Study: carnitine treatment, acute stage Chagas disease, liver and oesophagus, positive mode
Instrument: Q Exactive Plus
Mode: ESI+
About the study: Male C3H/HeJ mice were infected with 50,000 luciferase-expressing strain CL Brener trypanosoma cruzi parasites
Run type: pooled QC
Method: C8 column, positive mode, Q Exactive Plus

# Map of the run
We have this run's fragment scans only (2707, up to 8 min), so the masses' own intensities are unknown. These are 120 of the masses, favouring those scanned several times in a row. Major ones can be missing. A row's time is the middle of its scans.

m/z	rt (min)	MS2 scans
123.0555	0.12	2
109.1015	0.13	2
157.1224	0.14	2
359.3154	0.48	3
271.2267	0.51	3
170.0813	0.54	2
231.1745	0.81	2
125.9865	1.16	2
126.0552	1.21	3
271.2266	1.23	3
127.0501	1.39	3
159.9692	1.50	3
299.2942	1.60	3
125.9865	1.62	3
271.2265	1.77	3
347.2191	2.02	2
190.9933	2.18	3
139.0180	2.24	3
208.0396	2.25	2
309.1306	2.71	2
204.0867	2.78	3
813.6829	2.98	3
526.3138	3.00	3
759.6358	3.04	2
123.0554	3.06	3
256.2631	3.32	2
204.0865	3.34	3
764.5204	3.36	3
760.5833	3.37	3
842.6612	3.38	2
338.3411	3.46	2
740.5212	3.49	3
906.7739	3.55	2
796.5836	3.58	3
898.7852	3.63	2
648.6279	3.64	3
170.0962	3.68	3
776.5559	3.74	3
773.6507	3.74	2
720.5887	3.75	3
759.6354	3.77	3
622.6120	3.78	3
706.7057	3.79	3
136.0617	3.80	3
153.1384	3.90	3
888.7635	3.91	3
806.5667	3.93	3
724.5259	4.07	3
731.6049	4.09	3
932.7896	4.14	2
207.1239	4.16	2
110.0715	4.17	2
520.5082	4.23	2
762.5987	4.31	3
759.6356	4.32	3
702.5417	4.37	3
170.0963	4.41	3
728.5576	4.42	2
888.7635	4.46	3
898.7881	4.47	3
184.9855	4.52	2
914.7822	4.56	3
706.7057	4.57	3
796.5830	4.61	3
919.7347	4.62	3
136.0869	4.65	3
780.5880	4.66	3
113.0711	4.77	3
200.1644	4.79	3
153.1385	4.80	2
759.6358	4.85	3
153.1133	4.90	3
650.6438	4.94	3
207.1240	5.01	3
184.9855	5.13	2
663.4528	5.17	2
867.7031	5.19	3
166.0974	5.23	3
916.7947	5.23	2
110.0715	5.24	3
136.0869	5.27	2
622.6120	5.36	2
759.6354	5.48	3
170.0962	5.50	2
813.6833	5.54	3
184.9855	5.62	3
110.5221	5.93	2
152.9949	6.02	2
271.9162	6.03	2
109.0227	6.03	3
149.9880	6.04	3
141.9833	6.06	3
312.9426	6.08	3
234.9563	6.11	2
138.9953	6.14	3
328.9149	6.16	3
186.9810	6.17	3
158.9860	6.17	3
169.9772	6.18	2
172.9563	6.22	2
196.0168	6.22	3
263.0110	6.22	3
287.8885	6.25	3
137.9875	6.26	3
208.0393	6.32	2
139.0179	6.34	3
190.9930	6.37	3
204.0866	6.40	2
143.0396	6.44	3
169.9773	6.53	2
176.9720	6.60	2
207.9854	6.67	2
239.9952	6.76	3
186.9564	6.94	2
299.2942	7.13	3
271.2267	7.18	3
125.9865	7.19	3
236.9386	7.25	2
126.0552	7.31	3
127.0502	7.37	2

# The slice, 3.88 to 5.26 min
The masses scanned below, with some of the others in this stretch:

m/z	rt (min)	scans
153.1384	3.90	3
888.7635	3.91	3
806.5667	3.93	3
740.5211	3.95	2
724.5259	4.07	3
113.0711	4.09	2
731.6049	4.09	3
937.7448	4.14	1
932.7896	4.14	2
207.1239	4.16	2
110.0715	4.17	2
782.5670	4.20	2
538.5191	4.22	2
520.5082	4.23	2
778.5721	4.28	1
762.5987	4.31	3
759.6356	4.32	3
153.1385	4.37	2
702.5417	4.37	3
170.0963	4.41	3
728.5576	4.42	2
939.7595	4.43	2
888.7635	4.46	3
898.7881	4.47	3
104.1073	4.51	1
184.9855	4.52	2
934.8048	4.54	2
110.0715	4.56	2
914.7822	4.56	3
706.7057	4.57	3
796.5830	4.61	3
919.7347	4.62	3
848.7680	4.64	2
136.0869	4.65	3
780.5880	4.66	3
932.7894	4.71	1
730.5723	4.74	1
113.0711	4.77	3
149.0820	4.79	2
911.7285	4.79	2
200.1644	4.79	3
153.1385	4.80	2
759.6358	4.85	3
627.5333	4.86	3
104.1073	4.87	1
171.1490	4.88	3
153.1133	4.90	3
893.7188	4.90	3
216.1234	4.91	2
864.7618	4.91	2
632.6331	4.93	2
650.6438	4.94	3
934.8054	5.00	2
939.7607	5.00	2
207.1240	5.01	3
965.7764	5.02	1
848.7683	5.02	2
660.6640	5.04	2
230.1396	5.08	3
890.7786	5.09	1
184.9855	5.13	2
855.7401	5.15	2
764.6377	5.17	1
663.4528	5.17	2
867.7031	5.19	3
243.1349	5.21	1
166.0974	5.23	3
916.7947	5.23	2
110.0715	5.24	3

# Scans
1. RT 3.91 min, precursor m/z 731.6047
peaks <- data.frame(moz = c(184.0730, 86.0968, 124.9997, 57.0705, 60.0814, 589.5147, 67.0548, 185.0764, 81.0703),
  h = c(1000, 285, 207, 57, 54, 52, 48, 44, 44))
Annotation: Level 3: SM 36:1;O2 | C41H83N2O6P | [M+H]+. Sum composition; the individual chains are not resolved.
Annotated peaks:
- m/z 57.0705 C4H9+
- m/z 60.0814 C3H10N+
- m/z 67.0548 C5H7+
- m/z 81.0703 C6H9+
- m/z 86.0968 C5H12N+
- m/z 124.9997 C2H6O4P+
- m/z 184.0730 C5H15NO4P+

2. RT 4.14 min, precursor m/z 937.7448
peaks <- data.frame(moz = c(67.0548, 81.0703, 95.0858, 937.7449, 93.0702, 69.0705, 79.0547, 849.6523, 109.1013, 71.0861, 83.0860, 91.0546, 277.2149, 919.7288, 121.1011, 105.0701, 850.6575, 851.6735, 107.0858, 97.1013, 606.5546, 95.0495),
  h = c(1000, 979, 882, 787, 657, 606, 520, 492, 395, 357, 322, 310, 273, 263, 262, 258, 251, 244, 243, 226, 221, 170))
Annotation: By mass alone: 121.1011 C9H13+, 109.1013 C8H13+, 107.0858 C8H11+, 105.0701 C8H9+, 97.1013 C7H13+, 95.0858 C7H11+, 95.0495 C6H7O+, 93.0702 C7H9+, 91.0546 C7H7+, 83.0860 C6H11+, 81.0703 C6H9+, 79.0547 C6H7+, 71.0861 C5H11+, 69.0705 C5H9+, 67.0548 C5H7+. No formula scored well. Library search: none.

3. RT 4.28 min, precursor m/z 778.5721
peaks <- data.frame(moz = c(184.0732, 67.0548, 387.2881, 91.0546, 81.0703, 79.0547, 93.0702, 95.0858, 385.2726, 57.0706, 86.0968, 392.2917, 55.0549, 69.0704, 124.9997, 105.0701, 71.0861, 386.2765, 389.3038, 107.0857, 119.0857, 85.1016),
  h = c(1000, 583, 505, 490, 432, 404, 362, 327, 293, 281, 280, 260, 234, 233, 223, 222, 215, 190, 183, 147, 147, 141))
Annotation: Composition C45H81NO7P+; not identified further. Likely class: Glycerophospholipids.
Annotated peaks:
- m/z 55.0549 C4H7+
- m/z 57.0706 C4H9+
- m/z 67.0548 C5H7+
- m/z 69.0704 C5H9+
- m/z 71.0861 C5H11+
- m/z 79.0547 C6H7+
- m/z 81.0703 C6H9+
- m/z 85.1016 C6H13+
- m/z 86.0968 C5H12N+
- m/z 91.0546 C7H7+
- m/z 93.0702 C7H9+
- m/z 95.0858 C7H11+
- m/z 105.0701 C8H9+
- m/z 107.0857 C8H11+
- m/z 119.0857 C9H11+
- m/z 124.9997 C2H6O4P+
- m/z 184.0732 C5H15NO4P+
- m/z 385.2726 C18H42O6P+
- m/z 392.2917 C24H40O4+•

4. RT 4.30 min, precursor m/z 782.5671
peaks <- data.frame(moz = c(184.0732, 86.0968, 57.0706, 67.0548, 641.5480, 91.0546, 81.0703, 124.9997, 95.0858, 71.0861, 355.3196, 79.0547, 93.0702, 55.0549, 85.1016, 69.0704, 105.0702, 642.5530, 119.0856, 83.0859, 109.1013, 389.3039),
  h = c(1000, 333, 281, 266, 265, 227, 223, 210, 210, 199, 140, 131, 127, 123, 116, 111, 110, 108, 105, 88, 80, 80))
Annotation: Best ion formula, uncertain: C44H81NO8P+. Likely class: Glycerophospholipids.
Annotated peaks:
- m/z 55.0549 C4H7+
- m/z 57.0706 C4H9+
- m/z 67.0548 C5H7+
- m/z 69.0704 C5H9+
- m/z 71.0861 C5H11+
- m/z 79.0547 C6H7+
- m/z 81.0703 C6H9+
- m/z 83.0859 C6H11+
- m/z 85.1016 C6H13+
- m/z 86.0968 C5H12N+
- m/z 91.0546 C7H7+
- m/z 93.0702 C7H9+
- m/z 95.0858 C7H11+
- m/z 105.0702 C8H9+
- m/z 109.1013 C8H13+
- m/z 119.0856 C9H11+
- m/z 124.9997 C2H6O4P+
- m/z 184.0732 C5H15NO4P+

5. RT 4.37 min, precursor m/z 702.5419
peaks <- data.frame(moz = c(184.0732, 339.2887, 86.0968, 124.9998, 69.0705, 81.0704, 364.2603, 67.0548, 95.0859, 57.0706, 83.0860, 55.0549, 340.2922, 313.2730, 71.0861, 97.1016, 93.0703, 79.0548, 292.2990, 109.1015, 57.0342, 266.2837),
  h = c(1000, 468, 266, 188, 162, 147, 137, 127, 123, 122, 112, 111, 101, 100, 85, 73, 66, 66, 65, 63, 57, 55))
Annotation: Composition C39H77NO7P+; not identified further. Likely class: Glycerophospholipids.
Annotated peaks:
- m/z 55.0549 C4H7+
- m/z 57.0342 C3H5O+
- m/z 57.0706 C4H9+
- m/z 67.0548 C5H7+
- m/z 69.0705 C5H9+
- m/z 71.0861 C5H11+
- m/z 79.0548 C6H7+
- m/z 81.0704 C6H9+
- m/z 83.0860 C6H11+
- m/z 86.0968 C5H12N+
- m/z 93.0703 C7H9+
- m/z 95.0859 C7H11+
- m/z 97.1016 C7H13+
- m/z 109.1015 C8H13+
- m/z 124.9998 C2H6O4P+
- m/z 184.0732 C5H15NO4P+
- m/z 364.2603 C22H36O4+•

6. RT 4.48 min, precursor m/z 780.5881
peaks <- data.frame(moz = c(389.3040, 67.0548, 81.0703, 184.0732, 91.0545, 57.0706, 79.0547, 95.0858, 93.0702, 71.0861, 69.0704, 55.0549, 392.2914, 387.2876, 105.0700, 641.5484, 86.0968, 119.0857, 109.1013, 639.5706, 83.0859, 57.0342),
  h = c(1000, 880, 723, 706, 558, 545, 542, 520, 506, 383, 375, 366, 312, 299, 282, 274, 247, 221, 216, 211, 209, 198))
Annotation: Composition C45H83NO7P+; not identified further. Likely class: Glycerophospholipids.
Annotated peaks:
- m/z 55.0549 C4H7+
- m/z 57.0342 C3H5O+
- m/z 57.0706 C4H9+
- m/z 67.0548 C5H7+
- m/z 69.0704 C5H9+
- m/z 71.0861 C5H11+
- m/z 79.0547 C6H7+
- m/z 81.0703 C6H9+
- m/z 83.0859 C6H11+
- m/z 86.0968 C5H12N+
- m/z 91.0545 C7H7+
- m/z 93.0702 C7H9+
- m/z 95.0858 C7H11+
- m/z 105.0700 C8H9+
- m/z 109.1013 C8H13+
- m/z 119.0857 C9H11+
- m/z 184.0732 C5H15NO4P+
- m/z 639.5706 C43H75O3+

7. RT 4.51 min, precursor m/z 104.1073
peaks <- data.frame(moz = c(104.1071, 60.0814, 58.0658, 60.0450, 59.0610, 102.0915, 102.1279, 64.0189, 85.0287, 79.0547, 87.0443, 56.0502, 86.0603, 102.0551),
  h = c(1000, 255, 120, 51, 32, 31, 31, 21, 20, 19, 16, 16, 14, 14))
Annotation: Choline, C[N+](C)(C)CCO; C5H14NO, [M]+. No standard was run. Likely class: Organonitrogen compounds.
Candidates for C5H14NO [M]+, with the chance of each:
- Choline, C[N+](C)(C)CCO (91%)
- not listed (9%)
Annotated peaks:
- m/z 56.0502 C3H6N+
- m/z 58.0658 C3H8N+ dimethyliminium
- m/z 60.0450 C2H6NO+ (loss of C3H8)
- m/z 60.0814 C3H10N+ protonated trimethylamine
- m/z 104.1071 precursor

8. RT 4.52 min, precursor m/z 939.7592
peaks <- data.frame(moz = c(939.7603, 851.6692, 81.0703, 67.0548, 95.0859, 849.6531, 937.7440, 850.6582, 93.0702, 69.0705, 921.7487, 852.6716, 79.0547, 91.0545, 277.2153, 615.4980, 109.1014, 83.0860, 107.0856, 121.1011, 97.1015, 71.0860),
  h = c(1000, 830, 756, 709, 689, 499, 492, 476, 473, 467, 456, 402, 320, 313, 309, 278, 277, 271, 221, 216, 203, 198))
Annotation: By mass alone: 121.1011 C9H13+, 109.1014 C8H13+, 107.0856 C8H11+, 97.1015 C7H13+, 95.0859 C7H11+, 93.0702 C7H9+, 91.0545 C7H7+, 83.0860 C6H11+, 81.0703 C6H9+, 79.0547 C6H7+, 71.0860 C5H11+, 69.0705 C5H9+, 67.0548 C5H7+. No formula scored well. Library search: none.

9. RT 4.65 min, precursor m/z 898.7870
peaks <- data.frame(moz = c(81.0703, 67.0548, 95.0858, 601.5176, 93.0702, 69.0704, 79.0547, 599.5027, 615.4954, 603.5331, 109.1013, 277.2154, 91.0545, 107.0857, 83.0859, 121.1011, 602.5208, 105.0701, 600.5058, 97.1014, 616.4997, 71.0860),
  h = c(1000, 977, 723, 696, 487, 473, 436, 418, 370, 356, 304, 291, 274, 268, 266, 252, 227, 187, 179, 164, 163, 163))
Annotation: triacylglycerol; TG 54:5; C57H100O6; [M+NH4]+.
Annotated peaks:
- m/z 67.0548 C5H7+
- m/z 69.0704 C5H9+
- m/z 71.0860 C5H11+
- m/z 79.0547 C6H7+
- m/z 81.0703 C6H9+
- m/z 83.0859 C6H11+
- m/z 91.0545 C7H7+
- m/z 93.0702 C7H9+
- m/z 95.0858 C7H11+
- m/z 97.1014 C7H13+
- m/z 105.0701 C8H9+
- m/z 107.0857 C8H11+
- m/z 109.1013 C8H13+
- m/z 121.1011 C9H13+
- m/z 599.5027 C39H67O4+

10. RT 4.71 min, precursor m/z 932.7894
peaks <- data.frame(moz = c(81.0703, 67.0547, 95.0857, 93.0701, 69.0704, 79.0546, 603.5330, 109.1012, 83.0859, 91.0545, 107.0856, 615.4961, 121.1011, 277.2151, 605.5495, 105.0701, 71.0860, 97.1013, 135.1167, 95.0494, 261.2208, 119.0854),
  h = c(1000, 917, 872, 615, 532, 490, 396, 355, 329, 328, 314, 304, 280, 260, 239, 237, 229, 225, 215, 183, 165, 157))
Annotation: Best ion formula, uncertain: C57H106NO8+.
Annotated peaks:
- m/z 67.0547 C5H7+
- m/z 69.0704 C5H9+
- m/z 71.0860 C5H11+
- m/z 79.0546 C6H7+
- m/z 81.0703 C6H9+
- m/z 83.0859 C6H11+
- m/z 91.0545 C7H7+
- m/z 93.0701 C7H9+
- m/z 95.0494 C6H7O+
- m/z 95.0857 C7H11+
- m/z 97.1013 C7H13+
- m/z 105.0701 C8H9+
- m/z 107.0856 C8H11+
- m/z 109.1012 C8H13+
- m/z 119.0854 C9H11+
- m/z 121.1011 C9H13+
- m/z 135.1167 C10H15+
- m/z 261.2208 C18H29O+
- m/z 605.5495 C39H73O4+

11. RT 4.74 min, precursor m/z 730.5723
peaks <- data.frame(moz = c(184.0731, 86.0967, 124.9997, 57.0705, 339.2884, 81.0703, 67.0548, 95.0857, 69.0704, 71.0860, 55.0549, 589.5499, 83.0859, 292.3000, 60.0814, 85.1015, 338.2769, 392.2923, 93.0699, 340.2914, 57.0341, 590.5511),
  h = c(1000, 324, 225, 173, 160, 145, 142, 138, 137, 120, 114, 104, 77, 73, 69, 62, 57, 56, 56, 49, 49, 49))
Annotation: Composition C41H81NO7P+; not identified further.
Annotated peaks:
- m/z 55.0549 C4H7+
- m/z 57.0341 C3H5O+
- m/z 57.0705 C4H9+
- m/z 60.0814 C3H10N+
- m/z 67.0548 C5H7+
- m/z 69.0704 C5H9+
- m/z 71.0860 C5H11+
- m/z 81.0703 C6H9+
- m/z 83.0859 C6H11+
- m/z 85.1015 C6H13+
- m/z 86.0967 C5H12N+
- m/z 93.0699 C7H9+
- m/z 95.0857 C7H11+
- m/z 124.9997 C2H6O4P+
- m/z 184.0731 C5H15NO4P+
- m/z 292.3000 C20H38N+
- m/z 392.2923 C20H43NO4P+

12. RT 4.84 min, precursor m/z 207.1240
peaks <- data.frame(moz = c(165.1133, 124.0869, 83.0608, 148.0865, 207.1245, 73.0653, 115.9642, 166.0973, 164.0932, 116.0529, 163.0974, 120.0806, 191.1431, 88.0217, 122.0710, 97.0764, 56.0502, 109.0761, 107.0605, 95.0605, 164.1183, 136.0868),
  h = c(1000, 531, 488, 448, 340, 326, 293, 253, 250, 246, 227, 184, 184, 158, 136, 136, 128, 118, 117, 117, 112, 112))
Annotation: Best ion formula, uncertain: C10H15N4O+. A better scan would help confirm this.
Annotated peaks:
- m/z 56.0502 C3H6N+
- m/z 73.0653 C4H9O+
- m/z 83.0608 C4H7N2+
- m/z 95.0605 C5H7N2+
- m/z 97.0764 C5H9N2+
- m/z 107.0605 C6H7N2+
- m/z 109.0761 C6H9N2+ (loss of C4H6N2O)
- m/z 120.0806 C8H10N+ (loss of C2H5N3O)
- m/z 122.0710 C6H8N3+ (loss of C4H7NO)
- m/z 124.0869 C6H10N3+ (loss of C4H5NO)
- m/z 136.0868 C7H10N3+ (loss of C3H5NO)
- m/z 148.0865 C8H10N3+ (loss of C2H5NO)
- m/z 163.0974 C8H11N4+ (loss of C2H4O)
- m/z 164.1183 C9H14N3+ (loss of HNCO)
- m/z 165.1133 C8H13N4+ (loss of C2H2O)
- m/z 166.0973 C8H12N3O+ (loss of C2H3N)
- m/z 207.1245 precursor

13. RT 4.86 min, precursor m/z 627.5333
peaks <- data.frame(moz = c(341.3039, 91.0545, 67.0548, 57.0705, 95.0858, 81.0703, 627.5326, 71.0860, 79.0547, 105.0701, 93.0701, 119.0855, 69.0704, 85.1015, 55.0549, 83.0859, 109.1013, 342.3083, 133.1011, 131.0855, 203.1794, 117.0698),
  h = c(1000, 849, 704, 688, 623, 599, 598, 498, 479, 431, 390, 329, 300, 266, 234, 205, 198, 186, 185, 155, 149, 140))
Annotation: Best ion formula, uncertain: C41H71O4+.
Annotated peaks:
- m/z 55.0549 C4H7+
- m/z 57.0705 C4H9+
- m/z 67.0548 C5H7+
- m/z 69.0704 C5H9+
- m/z 71.0860 C5H11+
- m/z 79.0547 C6H7+
- m/z 81.0703 C6H9+
- m/z 83.0859 C6H11+
- m/z 85.1015 C6H13+
- m/z 91.0545 C7H7+
- m/z 93.0701 C7H9+
- m/z 95.0858 C7H11+
- m/z 105.0701 C8H9+
- m/z 109.1013 C8H13+
- m/z 117.0698 C9H9+
- m/z 119.0855 C9H11+
- m/z 131.0855 C10H11+
- m/z 133.1011 C10H13+
- m/z 203.1794 C15H23+
- m/z 627.5326 precursor

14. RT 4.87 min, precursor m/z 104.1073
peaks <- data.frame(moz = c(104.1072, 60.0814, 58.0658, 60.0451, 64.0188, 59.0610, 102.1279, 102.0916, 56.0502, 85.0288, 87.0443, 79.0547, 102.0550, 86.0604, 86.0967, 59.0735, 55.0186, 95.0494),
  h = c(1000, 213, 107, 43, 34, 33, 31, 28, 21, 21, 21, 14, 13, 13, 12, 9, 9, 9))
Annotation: Best ion formula, uncertain: C5H14NO+.
Annotated peaks:
- m/z 56.0502 C3H6N+
- m/z 58.0658 C3H8N+ (loss of C2H6O)
- m/z 60.0451 C2H6NO+ (loss of C3H8)
- m/z 60.0814 C3H10N+ (loss of C2H4O)
- m/z 86.0967 C5H12N+ (loss of H2O)
- m/z 104.1072 precursor

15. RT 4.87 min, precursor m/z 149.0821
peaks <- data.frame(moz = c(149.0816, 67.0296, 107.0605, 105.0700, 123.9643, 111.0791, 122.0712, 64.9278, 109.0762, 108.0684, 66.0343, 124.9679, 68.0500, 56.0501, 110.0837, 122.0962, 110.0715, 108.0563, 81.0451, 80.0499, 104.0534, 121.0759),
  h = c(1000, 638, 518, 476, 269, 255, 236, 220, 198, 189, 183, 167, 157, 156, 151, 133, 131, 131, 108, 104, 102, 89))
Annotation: Best ion formula, uncertain: C7H9N4+.
Candidates for C7H8N4 [M+H]+, with the chance of each:
- (4,6-Dimethylpyrimidin-2-yl)cyanamide, Cc1cc(C)nc(NC#N)n1 (8%)
- 5,7-dimethyl-[1,2,4]triazolo[1,5-a]pyrimidine, Cc1cc(C)n2ncnc2n1 (3%)
- (2,6-dimethylpyrimidin-4-yl)cyanamide, Cc1cc(NC#N)nc(C)n1 (3%)
- not listed (86%)
Annotated peaks:
- m/z 56.0501 C3H6N+ (loss of C4H3N3)
- m/z 66.0343 C4H4N+ (loss of C3H5N3)
- m/z 67.0296 C3H3N2+ (loss of C4H6N2)
- m/z 68.0500 C4H6N+ (loss of C3H3N3)
- m/z 80.0499 C5H6N+ (loss of C2H3N3)
- m/z 81.0451 C4H5N2+ (loss of C3H4N2)
- m/z 107.0605 C6H7N2+ (loss of CH2N2)
- m/z 108.0563 C5H6N3+ (loss of C2H3N)
- m/z 108.0684 C6H8N2+•
- m/z 109.0762 C6H9N2+ (loss of CN2)
- m/z 110.0715 C5H8N3+ (loss of C2HN)
- m/z 122.0712 C6H8N3+ (loss of HCN)
- m/z 149.0816 precursor

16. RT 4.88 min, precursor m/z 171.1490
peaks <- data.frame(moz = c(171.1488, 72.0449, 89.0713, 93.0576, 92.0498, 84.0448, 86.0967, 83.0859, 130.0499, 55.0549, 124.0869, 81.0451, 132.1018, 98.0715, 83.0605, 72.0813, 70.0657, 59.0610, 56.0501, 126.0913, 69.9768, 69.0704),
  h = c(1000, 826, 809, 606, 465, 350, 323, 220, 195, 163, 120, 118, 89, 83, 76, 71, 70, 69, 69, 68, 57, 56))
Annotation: Likely formula C9H18N2O ([M+H]+, ion C9H19N2O+).
Candidates for C9H18N2O [M+H]+, with the chance of each:
- 3-Cyclohexyl-1,1-dimethylurea, CN(C)C(=O)NC1CCCCC1 (35%)
- not listed (65%)
Annotated peaks:
- m/z 55.0549 C4H7+
- m/z 56.0501 C3H6N+
- m/z 59.0610 C2H7N2+
- m/z 69.0704 C5H9+
- m/z 70.0657 C4H8N+
- m/z 72.0449 C3H6NO+ (loss of C6H13N)
- m/z 72.0813 C4H10N+ (loss of C5H9NO)
- m/z 81.0451 C4H5N2+
- m/z 83.0605 C4H7N2+ (loss of C5H12O)
- m/z 83.0859 C6H11+ (loss of C3H8N2O)
- m/z 84.0448 C4H6NO+ (loss of C5H13N)
- m/z 86.0967 C5H12N+ (loss of C4H7NO)
- m/z 89.0713 C3H9N2O+ (loss of C6H10)
- m/z 92.0498 C6H6N+
- m/z 93.0576 C6H7N+•
- m/z 126.0913 C7H12NO+ (loss of C2H7N)
- m/z 171.1488 precursor

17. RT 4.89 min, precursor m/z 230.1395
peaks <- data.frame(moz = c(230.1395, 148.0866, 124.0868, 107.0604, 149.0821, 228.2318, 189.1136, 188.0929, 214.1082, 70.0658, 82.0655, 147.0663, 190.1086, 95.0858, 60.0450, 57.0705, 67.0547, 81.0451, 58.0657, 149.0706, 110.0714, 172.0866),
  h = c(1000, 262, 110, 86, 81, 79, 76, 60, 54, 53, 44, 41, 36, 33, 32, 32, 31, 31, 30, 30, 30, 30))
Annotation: Best ion formula, uncertain: C12H16N5+.
Annotated peaks:
- m/z 57.0705 C4H9+
- m/z 58.0657 C3H8N+
- m/z 67.0547 C5H7+
- m/z 70.0658 C4H8N+
- m/z 81.0451 C4H5N2+
- m/z 82.0655 C5H8N+
- m/z 95.0858 C7H11+
- m/z 107.0604 C6H7N2+
- m/z 110.0714 C5H8N3+
- m/z 124.0868 C6H10N3+
- m/z 147.0663 C7H7N4+ (loss of C5H9N)
- m/z 148.0866 C8H10N3+ (loss of C4H6N2)
- m/z 149.0706 C6H7N5+•
- m/z 149.0821 C7H9N4+ (loss of C5H7N)
- m/z 172.0866 C10H10N3+ (loss of C2H6N2)
- m/z 188.0929 C9H10N5+ (loss of C3H6)
- m/z 189.1136 C10H13N4+ (loss of C2H3N)
- m/z 190.1086 C9H12N5+ (loss of C3H4)
- m/z 214.1082 C11H12N5+ (loss of CH4)
- m/z 230.1395 precursor

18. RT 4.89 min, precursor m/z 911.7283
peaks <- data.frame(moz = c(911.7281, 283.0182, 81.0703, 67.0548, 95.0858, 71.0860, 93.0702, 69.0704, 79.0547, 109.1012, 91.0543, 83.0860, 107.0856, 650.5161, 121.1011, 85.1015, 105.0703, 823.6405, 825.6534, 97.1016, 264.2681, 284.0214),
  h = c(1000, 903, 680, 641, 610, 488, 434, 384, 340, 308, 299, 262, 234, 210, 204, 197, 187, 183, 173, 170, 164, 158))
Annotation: Best ion formula, uncertain: C55H100NaO8+. This ion alone may not settle the call.
Annotated peaks:
- m/z 67.0548 C5H7+
- m/z 69.0704 C5H9+
- m/z 71.0860 C5H11+
- m/z 79.0547 C6H7+
- m/z 81.0703 C6H9+
- m/z 83.0860 C6H11+
- m/z 85.1015 C6H13+
- m/z 91.0543 C7H7+
- m/z 93.0702 C7H9+
- m/z 95.0858 C7H11+
- m/z 97.1016 C7H13+
- m/z 105.0703 C8H9+
- m/z 107.0856 C8H11+
- m/z 109.1012 C8H13+
- m/z 121.1011 C9H13+
- m/z 911.7281 precursor

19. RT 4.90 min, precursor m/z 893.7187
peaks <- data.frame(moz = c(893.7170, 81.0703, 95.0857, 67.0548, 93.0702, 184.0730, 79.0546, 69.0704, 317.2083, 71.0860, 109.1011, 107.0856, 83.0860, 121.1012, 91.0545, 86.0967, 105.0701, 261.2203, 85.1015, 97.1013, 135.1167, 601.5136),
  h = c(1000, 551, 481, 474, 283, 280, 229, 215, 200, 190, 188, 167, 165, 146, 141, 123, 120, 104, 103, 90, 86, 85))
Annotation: By mass alone: 135.1167 C10H15+, 121.1012 C9H13+, 109.1011 C8H13+, 107.0856 C8H11+, 105.0701 C8H9+, 97.1013 C7H13+, 95.0857 C7H11+, 93.0702 C7H9+, 91.0545 C7H7+, 86.0967 C5H12N+, 85.1015 C6H13+, 83.0860 C6H11+, 81.0703 C6H9+, 79.0546 C6H7+, 71.0860 C5H11+, 69.0704 C5H9+, 67.0548 C5H7+. No formula scored well. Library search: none.

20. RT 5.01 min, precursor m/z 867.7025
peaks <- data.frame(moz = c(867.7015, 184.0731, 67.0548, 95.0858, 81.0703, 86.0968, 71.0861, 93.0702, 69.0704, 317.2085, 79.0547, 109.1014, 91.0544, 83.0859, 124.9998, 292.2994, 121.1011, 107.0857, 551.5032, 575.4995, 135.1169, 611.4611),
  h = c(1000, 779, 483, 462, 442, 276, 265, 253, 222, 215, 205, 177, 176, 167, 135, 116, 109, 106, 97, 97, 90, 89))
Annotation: By mass alone: 135.1169 C10H15+, 121.1011 C9H13+, 109.1014 C8H13+, 107.0857 C8H11+, 95.0858 C7H11+, 93.0702 C7H9+, 91.0544 C7H7+, 86.0968 C5H12N+, 83.0859 C6H11+, 81.0703 C6H9+, 79.0547 C6H7+, 71.0861 C5H11+, 69.0704 C5H9+, 67.0548 C5H7+. No formula scored well. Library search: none.

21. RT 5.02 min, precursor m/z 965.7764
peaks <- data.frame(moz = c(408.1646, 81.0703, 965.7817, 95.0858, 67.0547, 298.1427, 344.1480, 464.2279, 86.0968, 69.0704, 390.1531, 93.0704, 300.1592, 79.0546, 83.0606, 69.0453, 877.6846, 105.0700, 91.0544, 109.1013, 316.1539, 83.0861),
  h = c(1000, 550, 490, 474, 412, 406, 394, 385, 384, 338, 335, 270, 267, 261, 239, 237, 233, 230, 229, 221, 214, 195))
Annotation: By mass alone: 109.1013 C8H13+, 105.0700 C8H9+, 95.0858 C7H11+, 93.0704 C7H9+, 91.0544 C7H7+, 86.0968 C5H12N+, 83.0861 C6H11+, 83.0606 C4H7N2+, 81.0703 C6H9+, 79.0546 C6H7+, 69.0704 C5H9+, 69.0453 C3H5N2+, 67.0547 C5H7+. No formula scored well. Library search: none.

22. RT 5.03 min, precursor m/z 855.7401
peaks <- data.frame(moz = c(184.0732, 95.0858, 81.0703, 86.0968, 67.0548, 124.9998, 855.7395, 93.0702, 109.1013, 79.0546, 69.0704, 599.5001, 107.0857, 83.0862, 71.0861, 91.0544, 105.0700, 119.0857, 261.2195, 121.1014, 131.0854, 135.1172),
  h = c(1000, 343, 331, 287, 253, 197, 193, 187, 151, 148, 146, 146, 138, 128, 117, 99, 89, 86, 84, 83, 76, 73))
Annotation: By mass alone: 135.1172 C10H15+, 131.0854 C10H11+, 121.1014 C9H13+, 119.0857 C9H11+, 109.1013 C8H13+, 107.0857 C8H11+, 105.0700 C8H9+, 95.0858 C7H11+, 93.0702 C7H9+, 91.0544 C7H7+, 86.0968 C5H12N+, 83.0862 C6H11+, 81.0703 C6H9+, 79.0546 C6H7+, 71.0861 C5H11+, 69.0704 C5H9+, 67.0548 C5H7+. No formula scored well. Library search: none.

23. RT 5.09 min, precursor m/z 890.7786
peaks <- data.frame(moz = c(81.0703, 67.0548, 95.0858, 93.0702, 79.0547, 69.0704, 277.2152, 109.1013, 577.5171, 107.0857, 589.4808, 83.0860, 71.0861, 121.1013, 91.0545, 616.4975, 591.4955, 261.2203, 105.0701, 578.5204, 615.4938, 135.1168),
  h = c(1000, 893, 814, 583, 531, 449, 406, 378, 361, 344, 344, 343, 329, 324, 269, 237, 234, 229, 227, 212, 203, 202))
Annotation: By mass alone: 135.1168 C10H15+, 121.1013 C9H13+, 109.1013 C8H13+, 107.0857 C8H11+, 105.0701 C8H9+, 95.0858 C7H11+, 93.0702 C7H9+, 91.0545 C7H7+, 83.0860 C6H11+, 81.0703 C6H9+, 79.0547 C6H7+, 71.0861 C5H11+, 69.0704 C5H9+, 67.0548 C5H7+. No formula scored well. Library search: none.

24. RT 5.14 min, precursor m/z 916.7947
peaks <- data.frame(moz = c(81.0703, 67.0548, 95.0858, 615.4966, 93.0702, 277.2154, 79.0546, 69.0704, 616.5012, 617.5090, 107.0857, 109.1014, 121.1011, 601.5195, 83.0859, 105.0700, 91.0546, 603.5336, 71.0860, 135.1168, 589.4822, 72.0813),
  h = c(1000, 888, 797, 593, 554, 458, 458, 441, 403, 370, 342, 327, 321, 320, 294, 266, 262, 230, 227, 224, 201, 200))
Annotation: Best ion formula, uncertain: C57H106NO7+.
Annotated peaks:
- m/z 67.0548 C5H7+
- m/z 69.0704 C5H9+
- m/z 71.0860 C5H11+
- m/z 79.0546 C6H7+
- m/z 81.0703 C6H9+
- m/z 83.0859 C6H11+
- m/z 91.0546 C7H7+
- m/z 93.0702 C7H9+
- m/z 95.0858 C7H11+
- m/z 105.0700 C8H9+
- m/z 107.0857 C8H11+
- m/z 109.1014 C8H13+
- m/z 121.1011 C9H13+
- m/z 135.1168 C10H15+
- m/z 589.4822 C37H65O5+
- m/z 601.5195 C39H69O4+

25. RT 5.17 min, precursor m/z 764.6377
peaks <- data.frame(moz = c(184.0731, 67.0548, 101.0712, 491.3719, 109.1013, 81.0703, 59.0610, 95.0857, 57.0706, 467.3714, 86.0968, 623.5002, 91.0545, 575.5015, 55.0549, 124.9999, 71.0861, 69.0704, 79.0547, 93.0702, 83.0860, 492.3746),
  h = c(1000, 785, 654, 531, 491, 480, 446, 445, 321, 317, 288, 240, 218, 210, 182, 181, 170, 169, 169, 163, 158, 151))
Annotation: By mass alone: 109.1013 C8H13+, 101.0712 C4H9N2O+, 95.0857 C7H11+, 93.0702 C7H9+, 91.0545 C7H7+, 86.0968 C5H12N+, 83.0860 C6H11+, 81.0703 C6H9+, 79.0547 C6H7+, 71.0861 C5H11+, 69.0704 C5H9+, 67.0548 C5H7+, 59.0610 C2H7N2+. No formula scored well. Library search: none.

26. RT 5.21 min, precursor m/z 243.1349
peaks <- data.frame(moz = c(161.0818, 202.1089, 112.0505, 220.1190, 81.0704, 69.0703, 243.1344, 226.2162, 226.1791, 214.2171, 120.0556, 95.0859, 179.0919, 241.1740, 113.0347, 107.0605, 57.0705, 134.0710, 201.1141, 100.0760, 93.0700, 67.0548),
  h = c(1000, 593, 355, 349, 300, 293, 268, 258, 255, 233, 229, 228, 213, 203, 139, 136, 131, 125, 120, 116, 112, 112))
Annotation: Composition C12H15N6+; not identified further. This ion alone may not settle the call.
Annotated peaks:
- m/z 57.0705 C4H9+
- m/z 67.0548 C5H7+
- m/z 69.0703 C5H9+
- m/z 81.0704 C6H9+
- m/z 93.0700 C7H9+
- m/z 95.0859 C7H11+
- m/z 107.0605 C6H7N2+
- m/z 120.0556 C6H6N3+
- m/z 134.0710 C7H8N3+
- m/z 161.0818 C8H9N4+ (loss of C4H6N2)
- m/z 201.1141 C11H13N4+ (loss of CH2N2)
- m/z 202.1089 C10H12N5+ (loss of C2H3N)
- m/z 243.1344 precursor

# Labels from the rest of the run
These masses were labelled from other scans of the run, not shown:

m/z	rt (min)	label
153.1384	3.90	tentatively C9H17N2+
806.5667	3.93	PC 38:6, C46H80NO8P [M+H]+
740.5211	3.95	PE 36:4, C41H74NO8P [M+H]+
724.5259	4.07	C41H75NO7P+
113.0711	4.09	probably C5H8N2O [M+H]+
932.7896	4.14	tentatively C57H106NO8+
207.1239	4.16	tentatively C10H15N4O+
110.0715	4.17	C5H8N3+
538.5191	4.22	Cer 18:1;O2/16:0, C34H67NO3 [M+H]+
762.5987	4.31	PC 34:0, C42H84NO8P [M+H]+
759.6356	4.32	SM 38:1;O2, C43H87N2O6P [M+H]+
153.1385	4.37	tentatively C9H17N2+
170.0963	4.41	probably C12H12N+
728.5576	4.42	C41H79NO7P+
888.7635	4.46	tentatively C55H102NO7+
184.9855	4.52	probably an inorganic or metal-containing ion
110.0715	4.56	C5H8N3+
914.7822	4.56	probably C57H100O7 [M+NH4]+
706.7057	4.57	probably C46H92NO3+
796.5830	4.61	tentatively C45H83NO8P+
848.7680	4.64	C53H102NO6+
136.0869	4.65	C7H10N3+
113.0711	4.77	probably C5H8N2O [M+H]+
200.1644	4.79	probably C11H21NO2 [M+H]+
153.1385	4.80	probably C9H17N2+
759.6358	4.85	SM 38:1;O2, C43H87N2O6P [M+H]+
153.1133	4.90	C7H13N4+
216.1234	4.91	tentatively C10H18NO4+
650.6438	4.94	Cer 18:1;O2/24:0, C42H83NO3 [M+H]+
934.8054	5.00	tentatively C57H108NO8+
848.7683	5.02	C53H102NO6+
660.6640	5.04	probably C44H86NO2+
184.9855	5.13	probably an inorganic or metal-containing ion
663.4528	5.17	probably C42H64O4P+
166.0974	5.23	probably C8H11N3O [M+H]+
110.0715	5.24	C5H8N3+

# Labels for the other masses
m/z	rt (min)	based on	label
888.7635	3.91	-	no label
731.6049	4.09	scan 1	SM 36:1;O2, C41H83N2O6P [M+H]+
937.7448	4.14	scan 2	no label
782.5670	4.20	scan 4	tentatively C44H81NO8P+
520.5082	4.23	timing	probably [M+H-H2O]+ of the molecule that gives 538.5191 (Cer 18:1;O2/16:0)
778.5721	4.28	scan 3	C45H81NO7P+
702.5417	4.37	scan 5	C39H77NO7P+
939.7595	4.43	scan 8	no label
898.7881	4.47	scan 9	TG 54:5, C57H100O6 [M+NH4]+
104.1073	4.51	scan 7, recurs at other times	Choline, C5H14NO [M]+ (perhaps background, or a peak's tail)
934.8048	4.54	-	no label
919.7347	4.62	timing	probably [M+Na]+ of the molecule that gives 914.7822 (C57H100O7)
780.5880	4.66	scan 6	C45H83NO7P+
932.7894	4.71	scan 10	tentatively C57H106NO8+
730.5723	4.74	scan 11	C41H81NO7P+
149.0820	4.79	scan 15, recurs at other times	tentatively C7H9N4+ (perhaps background, or a peak's tail)
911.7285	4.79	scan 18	tentatively C55H100NaO8+
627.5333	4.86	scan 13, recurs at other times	tentatively C41H71O4+ (perhaps background, or a peak's tail)
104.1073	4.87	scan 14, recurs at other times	tentatively C5H14NO+ (perhaps background, or a peak's tail)
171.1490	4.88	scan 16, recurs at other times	probably C9H18N2O [M+H]+ (perhaps background, or a peak's tail)
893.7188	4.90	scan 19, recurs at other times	no label (perhaps background, or a peak's tail)
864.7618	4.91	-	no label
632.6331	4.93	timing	probably [M+H-H2O]+ of the molecule that gives 650.6438 (Cer 18:1;O2/24:0)
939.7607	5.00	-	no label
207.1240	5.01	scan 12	tentatively C10H15N4O+
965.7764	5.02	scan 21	no label
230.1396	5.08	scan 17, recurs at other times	tentatively C12H16N5+ (perhaps background, or a peak's tail)
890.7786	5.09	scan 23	no label
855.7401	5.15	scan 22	no label
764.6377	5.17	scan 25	no label
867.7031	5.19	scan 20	no label
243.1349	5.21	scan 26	probably C12H15N6+
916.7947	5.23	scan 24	tentatively C57H106NO7+

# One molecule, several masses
- At 4.22 min, 2 masses probably come from one molecule, Cer 18:1;O2/16:0 (C34H67NO3): 538.5191 [M+H]+ and 520.5082 [M+H-H2O]+.
- At 4.56 min, 2 masses probably come from one molecule, C57H100O7: 914.7822 [M+NH4]+ and 919.7347 [M+Na]+.
- At 4.94 min, 2 masses probably come from one molecule, Cer 18:1;O2/24:0 (C42H83NO3): 650.6438 [M+H]+ and 632.6331 [M+H-H2O]+.